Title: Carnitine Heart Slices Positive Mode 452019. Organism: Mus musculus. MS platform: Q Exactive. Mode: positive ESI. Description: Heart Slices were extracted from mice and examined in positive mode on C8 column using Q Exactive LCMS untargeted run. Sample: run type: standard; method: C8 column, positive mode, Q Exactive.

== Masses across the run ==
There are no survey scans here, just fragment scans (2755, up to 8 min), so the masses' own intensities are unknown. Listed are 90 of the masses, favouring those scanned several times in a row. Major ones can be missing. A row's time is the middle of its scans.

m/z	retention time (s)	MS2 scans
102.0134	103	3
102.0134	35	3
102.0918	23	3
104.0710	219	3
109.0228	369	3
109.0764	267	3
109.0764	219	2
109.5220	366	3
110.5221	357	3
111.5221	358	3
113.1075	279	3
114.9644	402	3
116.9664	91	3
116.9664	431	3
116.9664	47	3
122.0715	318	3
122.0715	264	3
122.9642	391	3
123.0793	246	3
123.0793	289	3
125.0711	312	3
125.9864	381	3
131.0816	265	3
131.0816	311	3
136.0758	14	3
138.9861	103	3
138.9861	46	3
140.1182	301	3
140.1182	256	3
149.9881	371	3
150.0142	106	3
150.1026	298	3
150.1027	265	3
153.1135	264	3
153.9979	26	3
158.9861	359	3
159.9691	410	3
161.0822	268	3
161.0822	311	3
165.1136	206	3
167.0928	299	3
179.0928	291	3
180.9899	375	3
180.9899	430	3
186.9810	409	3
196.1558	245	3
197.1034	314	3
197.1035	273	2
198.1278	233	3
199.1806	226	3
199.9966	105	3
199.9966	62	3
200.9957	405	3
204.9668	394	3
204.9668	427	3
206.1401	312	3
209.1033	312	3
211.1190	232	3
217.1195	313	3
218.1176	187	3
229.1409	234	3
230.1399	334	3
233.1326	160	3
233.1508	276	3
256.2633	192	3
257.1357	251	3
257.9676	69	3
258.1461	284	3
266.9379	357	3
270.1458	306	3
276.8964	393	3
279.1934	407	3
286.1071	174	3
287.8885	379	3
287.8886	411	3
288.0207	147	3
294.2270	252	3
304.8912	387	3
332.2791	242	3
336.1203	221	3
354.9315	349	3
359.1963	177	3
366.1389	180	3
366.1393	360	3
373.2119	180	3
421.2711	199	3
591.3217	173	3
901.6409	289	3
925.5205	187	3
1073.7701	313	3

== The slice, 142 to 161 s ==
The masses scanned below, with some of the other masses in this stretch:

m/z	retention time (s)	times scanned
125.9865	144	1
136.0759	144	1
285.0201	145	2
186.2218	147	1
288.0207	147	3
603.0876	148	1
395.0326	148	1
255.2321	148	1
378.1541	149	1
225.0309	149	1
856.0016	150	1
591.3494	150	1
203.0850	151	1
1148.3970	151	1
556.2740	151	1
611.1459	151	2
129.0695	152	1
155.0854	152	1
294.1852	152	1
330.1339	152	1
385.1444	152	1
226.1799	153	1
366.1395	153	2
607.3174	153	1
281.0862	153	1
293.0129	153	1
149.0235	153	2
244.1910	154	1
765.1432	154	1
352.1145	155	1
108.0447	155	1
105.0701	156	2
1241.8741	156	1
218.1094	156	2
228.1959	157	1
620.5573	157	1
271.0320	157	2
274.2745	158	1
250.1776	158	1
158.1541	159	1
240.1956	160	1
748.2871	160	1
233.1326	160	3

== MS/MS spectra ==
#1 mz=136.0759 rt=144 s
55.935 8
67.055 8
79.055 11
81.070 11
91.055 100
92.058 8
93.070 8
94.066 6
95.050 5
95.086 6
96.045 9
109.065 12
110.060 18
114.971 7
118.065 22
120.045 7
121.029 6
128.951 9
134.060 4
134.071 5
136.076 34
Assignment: Ion formula C8H10NO+; adduct and structure open. Confidence 1.00.
Assigned peaks: m/z 67.055 C5H7+ (C3H3NO lost) | m/z 79.055 C6H7+ (C2H3NO lost) | m/z 81.070 C6H9+ (C2HNO lost) | m/z 91.055 C7H7+ (CH3NO lost) | m/z 93.070 C7H9+ (HNCO lost) | m/z 94.066 C6H8N+ (C2H2O lost) | m/z 95.050 C6H7O+ (C2H3N lost) | m/z 96.045 C5H6NO+ (C3H4 lost) | m/z 109.065 C7H9O+ (HCN lost) | m/z 110.060 C6H8NO+ (C2H2 lost) | m/z 118.065 C8H8N+ (H2O lost) | m/z 120.045 C7H6NO+ (CH4 lost) | m/z 136.076 C8H10NO+ precursor

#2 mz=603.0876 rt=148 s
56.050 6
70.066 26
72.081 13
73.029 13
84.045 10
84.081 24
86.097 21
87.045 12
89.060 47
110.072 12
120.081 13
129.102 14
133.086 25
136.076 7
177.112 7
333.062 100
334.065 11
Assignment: Small ions: 136.076 C8H10NO+, 133.086 C6H13O3+, 129.102 C6H13N2O+, 120.081 C8H10N+, 110.072 C5H8N3+, 89.060 C4H9O2+, 86.097 C5H12N+, 84.081 C5H10N+. Commonly read as 133.086 (polyethylene glycol unit), 89.060 (polyethylene glycol unit), 86.097 (leucine or isoleucine immonium), though other structures fit.

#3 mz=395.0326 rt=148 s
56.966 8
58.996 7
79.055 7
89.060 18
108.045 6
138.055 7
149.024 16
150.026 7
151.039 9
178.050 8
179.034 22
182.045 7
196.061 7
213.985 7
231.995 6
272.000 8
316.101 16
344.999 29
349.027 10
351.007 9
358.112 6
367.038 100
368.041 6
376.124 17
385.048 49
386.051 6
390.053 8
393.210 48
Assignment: Precursor loses CO to 367.038. Small ions: 151.039 C8H7O3+, 138.055 C7H8NO2+, 108.045 C6H6NO+, 89.060 C4H9O2+, 79.055 C6H7+. Commonly read as 89.060 (polyethylene glycol unit), though other structures fit.

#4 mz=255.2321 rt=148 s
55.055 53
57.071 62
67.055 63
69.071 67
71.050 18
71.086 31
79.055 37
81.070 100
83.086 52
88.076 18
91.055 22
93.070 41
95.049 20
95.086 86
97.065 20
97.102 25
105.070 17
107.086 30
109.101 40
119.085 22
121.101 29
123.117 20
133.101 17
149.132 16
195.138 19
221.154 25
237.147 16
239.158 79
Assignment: Ion formula C16H31O2+; adduct and structure open. Confidence 1.00.
Assigned peaks: m/z 55.055 C4H7+ | m/z 57.071 C4H9+ | m/z 67.055 C5H7+ | m/z 69.071 C5H9+ | m/z 71.050 C4H7O+ | m/z 71.086 C5H11+ | m/z 79.055 C6H7+ | m/z 81.070 C6H9+ | m/z 83.086 C6H11+ | m/z 91.055 C7H7+ | m/z 93.070 C7H9+ | m/z 95.049 C6H7O+ | m/z 95.086 C7H11+ | m/z 97.065 C6H9O+ | m/z 97.102 C7H13+ | m/z 105.070 C8H9+ | m/z 107.086 C8H11+ | m/z 109.101 C8H13+ | m/z 119.085 C9H11+ | m/z 121.101 C9H13+ | m/z 123.117 C9H15+ | m/z 133.101 C10H13+

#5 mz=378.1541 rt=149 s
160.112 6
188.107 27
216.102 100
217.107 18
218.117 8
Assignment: Ion formula C19H24NO7+; adduct and structure open. Confidence 0.98.
Assigned peaks: m/z 160.112 C11H14N+ | m/z 188.107 C12H14NO+ | m/z 216.102 C13H14NO2+ | m/z 218.117 C13H16NO2+

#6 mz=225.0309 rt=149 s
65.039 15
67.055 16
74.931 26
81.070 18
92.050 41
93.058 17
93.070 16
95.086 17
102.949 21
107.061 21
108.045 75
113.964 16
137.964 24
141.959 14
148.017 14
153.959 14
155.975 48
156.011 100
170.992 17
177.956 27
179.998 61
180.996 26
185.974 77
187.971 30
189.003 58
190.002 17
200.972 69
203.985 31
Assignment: Small ions: 93.070 C7H9+, 81.070 C6H9+.

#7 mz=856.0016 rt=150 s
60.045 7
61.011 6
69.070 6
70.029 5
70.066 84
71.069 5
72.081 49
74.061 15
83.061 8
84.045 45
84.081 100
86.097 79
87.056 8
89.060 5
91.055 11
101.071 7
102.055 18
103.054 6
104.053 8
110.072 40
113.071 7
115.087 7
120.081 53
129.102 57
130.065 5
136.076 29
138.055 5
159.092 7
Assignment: Small ions: 159.092 C10H11N2+, 136.076 C8H10NO+, 130.065 C9H8N+, 129.102 C6H13N2O+, 120.081 C8H10N+, 115.087 C5H11N2O+, 113.071 C5H9N2O+, 110.072 C5H8N3+, 103.054 C8H7+, 102.055 C4H8NO2+, 101.071 C4H9N2O+, 91.055 C7H7+, 87.056 C3H7N2O+, 86.097 C5H12N+, 84.081 C5H10N+, 84.045 C4H6NO+, 83.061 C4H7N2+. Commonly read as 136.076 (tyrosine immonium), 120.081 (phenylalanine immonium), 110.072 (histidine immonium), though other structures fit.

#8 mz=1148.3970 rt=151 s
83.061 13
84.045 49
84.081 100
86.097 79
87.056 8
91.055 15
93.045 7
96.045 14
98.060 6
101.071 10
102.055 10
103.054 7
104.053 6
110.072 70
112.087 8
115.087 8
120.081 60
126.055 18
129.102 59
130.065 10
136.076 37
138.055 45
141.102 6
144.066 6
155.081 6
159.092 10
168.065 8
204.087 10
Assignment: Small ions: 168.065 C8H10NO3+, 159.092 C10H11N2+, 155.081 C7H11N2O2+, 144.066 C6H10NO3+, 141.102 C7H13N2O+, 138.055 C7H8NO2+, 136.076 C8H10NO+, 130.065 C9H8N+, 129.102 C6H13N2O+, 126.055 C6H8NO2+, 120.081 C8H10N+, 115.087 C5H11N2O+, 112.087 C5H10N3+, 110.072 C5H8N3+, 103.054 C8H7+, 102.055 C4H8NO2+, 101.071 C4H9N2O+, 98.060 C5H8NO+, 96.045 C5H6NO+, 93.045 C5H5N2+, 91.055 C7H7+, 87.056 C3H7N2O+, 86.097 C5H12N+, 84.081 C5H10N+, 84.045 C4H6NO+, 83.061 C4H7N2+. Commonly read as 136.076 (tyrosine immonium), 120.081 (phenylalanine immonium), 110.072 (histidine immonium), though other structures fit.

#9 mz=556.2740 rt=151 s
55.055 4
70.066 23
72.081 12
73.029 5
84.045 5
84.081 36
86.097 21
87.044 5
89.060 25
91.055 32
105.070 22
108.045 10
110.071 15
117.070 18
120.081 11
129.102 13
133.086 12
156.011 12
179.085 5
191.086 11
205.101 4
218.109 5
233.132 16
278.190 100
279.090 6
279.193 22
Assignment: Small ions: 133.086 C6H13O3+, 129.102 C6H13N2O+, 120.081 C8H10N+, 117.070 C9H9+, 110.071 C5H8N3+, 108.045 C6H6NO+, 105.070 C8H9+, 91.055 C7H7+, 89.060 C4H9O2+, 87.044 C4H7O2+, 84.081 C5H10N+, 84.045 C4H6NO+. Commonly read as 91.055 (benzyl or tropylium), 89.060 (polyethylene glycol unit), 84.081 (lysine or pipecolate immonium), though other structures fit.

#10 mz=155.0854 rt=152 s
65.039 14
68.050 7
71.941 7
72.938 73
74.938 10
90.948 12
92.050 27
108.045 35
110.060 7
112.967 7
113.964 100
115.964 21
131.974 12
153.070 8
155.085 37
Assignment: Ion formula C12H11+; adduct and structure open. Possibly formed in the source. Much of the strong signal is not assigned to this ion.

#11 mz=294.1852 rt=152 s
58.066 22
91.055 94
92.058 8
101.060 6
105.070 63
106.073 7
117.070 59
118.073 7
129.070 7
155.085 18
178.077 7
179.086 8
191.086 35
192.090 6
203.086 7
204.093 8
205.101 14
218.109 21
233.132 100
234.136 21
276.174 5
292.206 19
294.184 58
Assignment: Likely Amitriptylinoxide, C[N+](C)([O-])CCC=C1c2ccccc2CCc2ccccc21 (C20H23NO, [M+H]+). Confidence 0.82.
Possible structures for C20H23NO [M+H]+ (probability): Amitriptylinoxide, C[N+](C)([O-])CCC=C1c2ccccc2CCc2ccccc21 82% | none of these 18%
Assigned peaks: m/z 58.066 C3H8N+ dimethyliminium | m/z 91.055 C7H7+ benzyl/tropylium | m/z 105.070 C8H9+ | m/z 117.070 C9H9+ | m/z 129.070 C10H9+ | m/z 155.085 C12H11+ | m/z 179.086 C14H11+ | m/z 191.086 C15H11+ | m/z 205.101 C16H13+ (piece *C=C1c2ccccc2CCc2ccccc21) | m/z 218.109 C17H14+• | m/z 233.132 C18H17+ (piece *CCC=C1c2ccccc2CCc2ccccc21) | m/z 276.174 C20H22N+ (H2O lost) | m/z 294.184 C20H24NO+ precursor

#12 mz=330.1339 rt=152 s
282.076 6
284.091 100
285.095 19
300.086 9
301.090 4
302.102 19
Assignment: Likely formula C18H19NO5 ([M+H]+, ion C18H20NO5+). Confidence 0.95.
Assigned peaks: m/z 282.076 C16H12NO4+ | m/z 284.091 C16H14NO4+ (C2H6O lost) | m/z 300.086 C16H14NO5+ (C2H6 lost) | m/z 302.102 C16H16NO5+ (C2H4 lost)

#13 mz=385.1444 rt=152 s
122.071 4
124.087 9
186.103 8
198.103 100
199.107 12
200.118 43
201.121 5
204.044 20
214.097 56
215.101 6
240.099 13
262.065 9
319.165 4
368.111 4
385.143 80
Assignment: Likely formula C18H20N6O2S ([M+H]+, ion C18H21N6O2S+). Confidence 0.96. Likely class: Benzene and substituted derivatives.
Possible structures for C18H20N6O2S [M+H]+ (probability): Cc1cc(C)nc(Nc2ccc(S(=O)(=O)Nc3nc(C)cc(C)n3)cc2)n1 (in silico) 23% | none of these 77%
Assigned peaks: m/z 122.071 C6H8N3+ | m/z 124.087 C6H10N3+ | m/z 186.103 C11H12N3+ | m/z 200.118 C12H14N3+ | m/z 214.097 C12H12N3O+ | m/z 262.065 C12H12N3O2S+ | m/z 385.143 C18H21N6O2S+ precursor

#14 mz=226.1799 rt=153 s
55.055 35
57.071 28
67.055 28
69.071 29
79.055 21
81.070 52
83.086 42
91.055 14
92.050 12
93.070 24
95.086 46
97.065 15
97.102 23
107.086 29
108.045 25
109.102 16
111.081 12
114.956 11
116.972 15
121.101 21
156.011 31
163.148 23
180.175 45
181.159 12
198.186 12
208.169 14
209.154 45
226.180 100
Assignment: Ion formula C13H24NO2+; adduct and structure open. Confidence 1.00.
Assigned peaks: m/z 55.055 C4H7+ | m/z 57.071 C4H9+ | m/z 67.055 C5H7+ | m/z 69.071 C5H9+ | m/z 79.055 C6H7+ | m/z 81.070 C6H9+ | m/z 83.086 C6H11+ | m/z 91.055 C7H7+ | m/z 92.050 C6H6N+ | m/z 93.070 C7H9+ | m/z 95.086 C7H11+ | m/z 97.065 C6H9O+ | m/z 97.102 C7H13+ | m/z 107.086 C8H11+ | m/z 108.045 C6H6NO+ | m/z 109.102 C8H13+ | m/z 111.081 C7H11O+ | m/z 121.101 C9H13+ | m/z 163.148 C12H19+ (CH5NO2 lost) | m/z 180.175 C12H22N+ (CH2O2 lost) | m/z 181.159 C12H21O+ (CH3NO lost) | m/z 198.186 C12H24NO+ (CO lost) | m/z 208.169 C13H22NO+ (H2O lost) | m/z 209.154 C13H21O2+ (NH3 lost) | m/z 226.180 C13H24NO2+ precursor

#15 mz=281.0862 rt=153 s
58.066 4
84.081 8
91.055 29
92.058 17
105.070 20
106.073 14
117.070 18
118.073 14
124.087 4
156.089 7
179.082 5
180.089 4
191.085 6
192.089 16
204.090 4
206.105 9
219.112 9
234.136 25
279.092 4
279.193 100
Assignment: Small ions: 117.070 C9H9+, 105.070 C8H9+, 91.055 C7H7+. Commonly read as 91.055 (benzyl or tropylium), though other structures fit.

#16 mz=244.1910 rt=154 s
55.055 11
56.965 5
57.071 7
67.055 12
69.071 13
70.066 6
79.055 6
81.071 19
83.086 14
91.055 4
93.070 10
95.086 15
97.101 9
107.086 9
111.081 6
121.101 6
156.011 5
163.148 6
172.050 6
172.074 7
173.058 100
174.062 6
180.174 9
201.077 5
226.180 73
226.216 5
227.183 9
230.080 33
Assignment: Ion formula C13H26NO3+; adduct and structure open. Confidence 0.98.
Assigned peaks: m/z 55.055 C4H7+ | m/z 57.071 C4H9+ | m/z 67.055 C5H7+ | m/z 69.071 C5H9+ | m/z 70.066 C4H8N+ | m/z 79.055 C6H7+ | m/z 81.071 C6H9+ | m/z 83.086 C6H11+ | m/z 91.055 C7H7+ | m/z 93.070 C7H9+ | m/z 95.086 C7H11+ | m/z 97.101 C7H13+ | m/z 107.086 C8H11+ | m/z 111.081 C7H11O+ | m/z 121.101 C9H13+ | m/z 163.148 C12H19+ | m/z 180.174 C12H22N+ (CH2O2 + H2O lost) | m/z 226.180 C13H24NO2+ (H2O lost)

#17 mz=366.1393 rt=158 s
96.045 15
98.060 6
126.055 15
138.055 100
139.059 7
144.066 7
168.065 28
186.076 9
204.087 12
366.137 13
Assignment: Gal.beta.1-4GlcNAc, CC(=O)NC1C(O)OC(CO)C(OC2OC(CO)C(O)C(O)C2O)C1O or a close isomer (C14H25NO11, [M+H-H2O]+). Confidence 0.95. Likely class: Organooxygen compounds.
Possible structures for C14H25NO11 [M+H-H2O]+ (probability): Gal.beta.1-4GlcNAc, CC(=O)NC1C(O)OC(CO)C(OC2OC(CO)C(O)C(O)C2O)C1O 32% | Glycan Lacto-N-biose, CC(=O)NC1C(O)OC(CO)C(O)C1OC1OC(CO)C(O)C(O)C1O 6% | none of these 62%
Assigned peaks: m/z 96.045 C5H6NO+ | m/z 98.060 C5H8NO+ | m/z 126.055 C6H8NO2+ | m/z 138.055 C7H8NO2+ | m/z 144.066 C6H10NO3+ | m/z 168.065 C8H10NO3+ | m/z 186.076 C8H12NO4+ | m/z 204.087 C8H14NO5+ | m/z 366.137 C14H24NO10+ precursor

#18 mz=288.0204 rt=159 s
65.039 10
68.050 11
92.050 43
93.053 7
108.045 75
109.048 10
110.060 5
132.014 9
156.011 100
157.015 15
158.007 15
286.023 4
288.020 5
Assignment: Tentatively Cc1onc(NS(=O)(=O)c2ccc(N)cc2)c1Cl (C10H10ClN3O3S, [M+H]+). Confidence 0.67.
Possible structures for C10H10ClN3O3S [M+H]+ (probability): Cc1onc(NS(=O)(=O)c2ccc(N)cc2)c1Cl 67% | none of these 33%
Assigned peaks: m/z 65.039 C5H5+ | m/z 68.050 C4H6N+ | m/z 92.050 C6H6N+ | m/z 108.045 C6H6NO+ | m/z 110.060 C6H8NO+ | m/z 156.011 C6H6NO2S+ | m/z 288.020 C10H11ClN3O3S+ precursor

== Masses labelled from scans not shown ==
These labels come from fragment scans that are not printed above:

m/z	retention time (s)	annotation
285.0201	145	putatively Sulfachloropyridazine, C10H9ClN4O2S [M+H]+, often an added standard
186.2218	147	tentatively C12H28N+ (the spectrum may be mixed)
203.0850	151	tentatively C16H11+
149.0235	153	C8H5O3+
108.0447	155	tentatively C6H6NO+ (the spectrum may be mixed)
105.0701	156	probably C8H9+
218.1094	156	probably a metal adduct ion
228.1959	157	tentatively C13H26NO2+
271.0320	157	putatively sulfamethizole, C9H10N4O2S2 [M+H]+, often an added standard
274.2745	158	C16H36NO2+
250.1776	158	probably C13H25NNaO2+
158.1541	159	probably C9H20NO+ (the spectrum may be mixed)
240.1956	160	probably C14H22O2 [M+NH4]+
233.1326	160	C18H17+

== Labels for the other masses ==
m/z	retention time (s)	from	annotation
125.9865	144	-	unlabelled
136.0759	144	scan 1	C8H10NO+
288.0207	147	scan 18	tentatively Cc1onc(NS(=O)(=O)c2ccc(N)cc2)c1Cl, C10H10ClN3O3S [M+H]+, often an added standard
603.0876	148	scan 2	unlabelled
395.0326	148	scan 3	unlabelled
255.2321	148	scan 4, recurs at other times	C16H31O2+ (perhaps background, or a peak's tail)
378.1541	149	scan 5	C19H24NO7+
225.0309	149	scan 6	unlabelled
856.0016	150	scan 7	unlabelled
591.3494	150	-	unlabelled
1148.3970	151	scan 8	unlabelled
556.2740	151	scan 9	unlabelled
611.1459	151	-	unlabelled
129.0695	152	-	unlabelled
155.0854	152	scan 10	probably C12H11+ (the spectrum may be mixed)
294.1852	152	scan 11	likely Amitriptylinoxide, C20H23NO [M+H]+
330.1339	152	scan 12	probably C18H19NO5 [M+H]+
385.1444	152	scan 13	probably C18H20N6O2S [M+H]+
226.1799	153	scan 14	C13H24NO2+
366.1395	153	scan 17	Gal.beta.1-4GlcNAc or an isomer, C14H25NO11 [M+H-H2O]+
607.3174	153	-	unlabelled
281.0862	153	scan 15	unlabelled
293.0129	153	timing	probably [M+Na]+ of the molecule that gives 271.0320 (putatively sulfamethizole), often an added standard
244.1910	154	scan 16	C13H26NO3+
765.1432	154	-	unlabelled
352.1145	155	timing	probably [M+Na]+ of the molecule that gives 330.1339 (C18H19NO5)
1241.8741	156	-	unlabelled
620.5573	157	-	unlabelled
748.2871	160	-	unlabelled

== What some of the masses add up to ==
- At 152 s, 2 masses probably come from one molecule, C18H19NO5: 330.1339 [M+H]+ and 352.1145 [M+Na]+.
- At 157 s, 2 masses probably come from one molecule, putatively sulfamethizole (C9H10N4O2S2), often an added standard: 271.0320 [M+H]+ and 293.0129 [M+Na]+.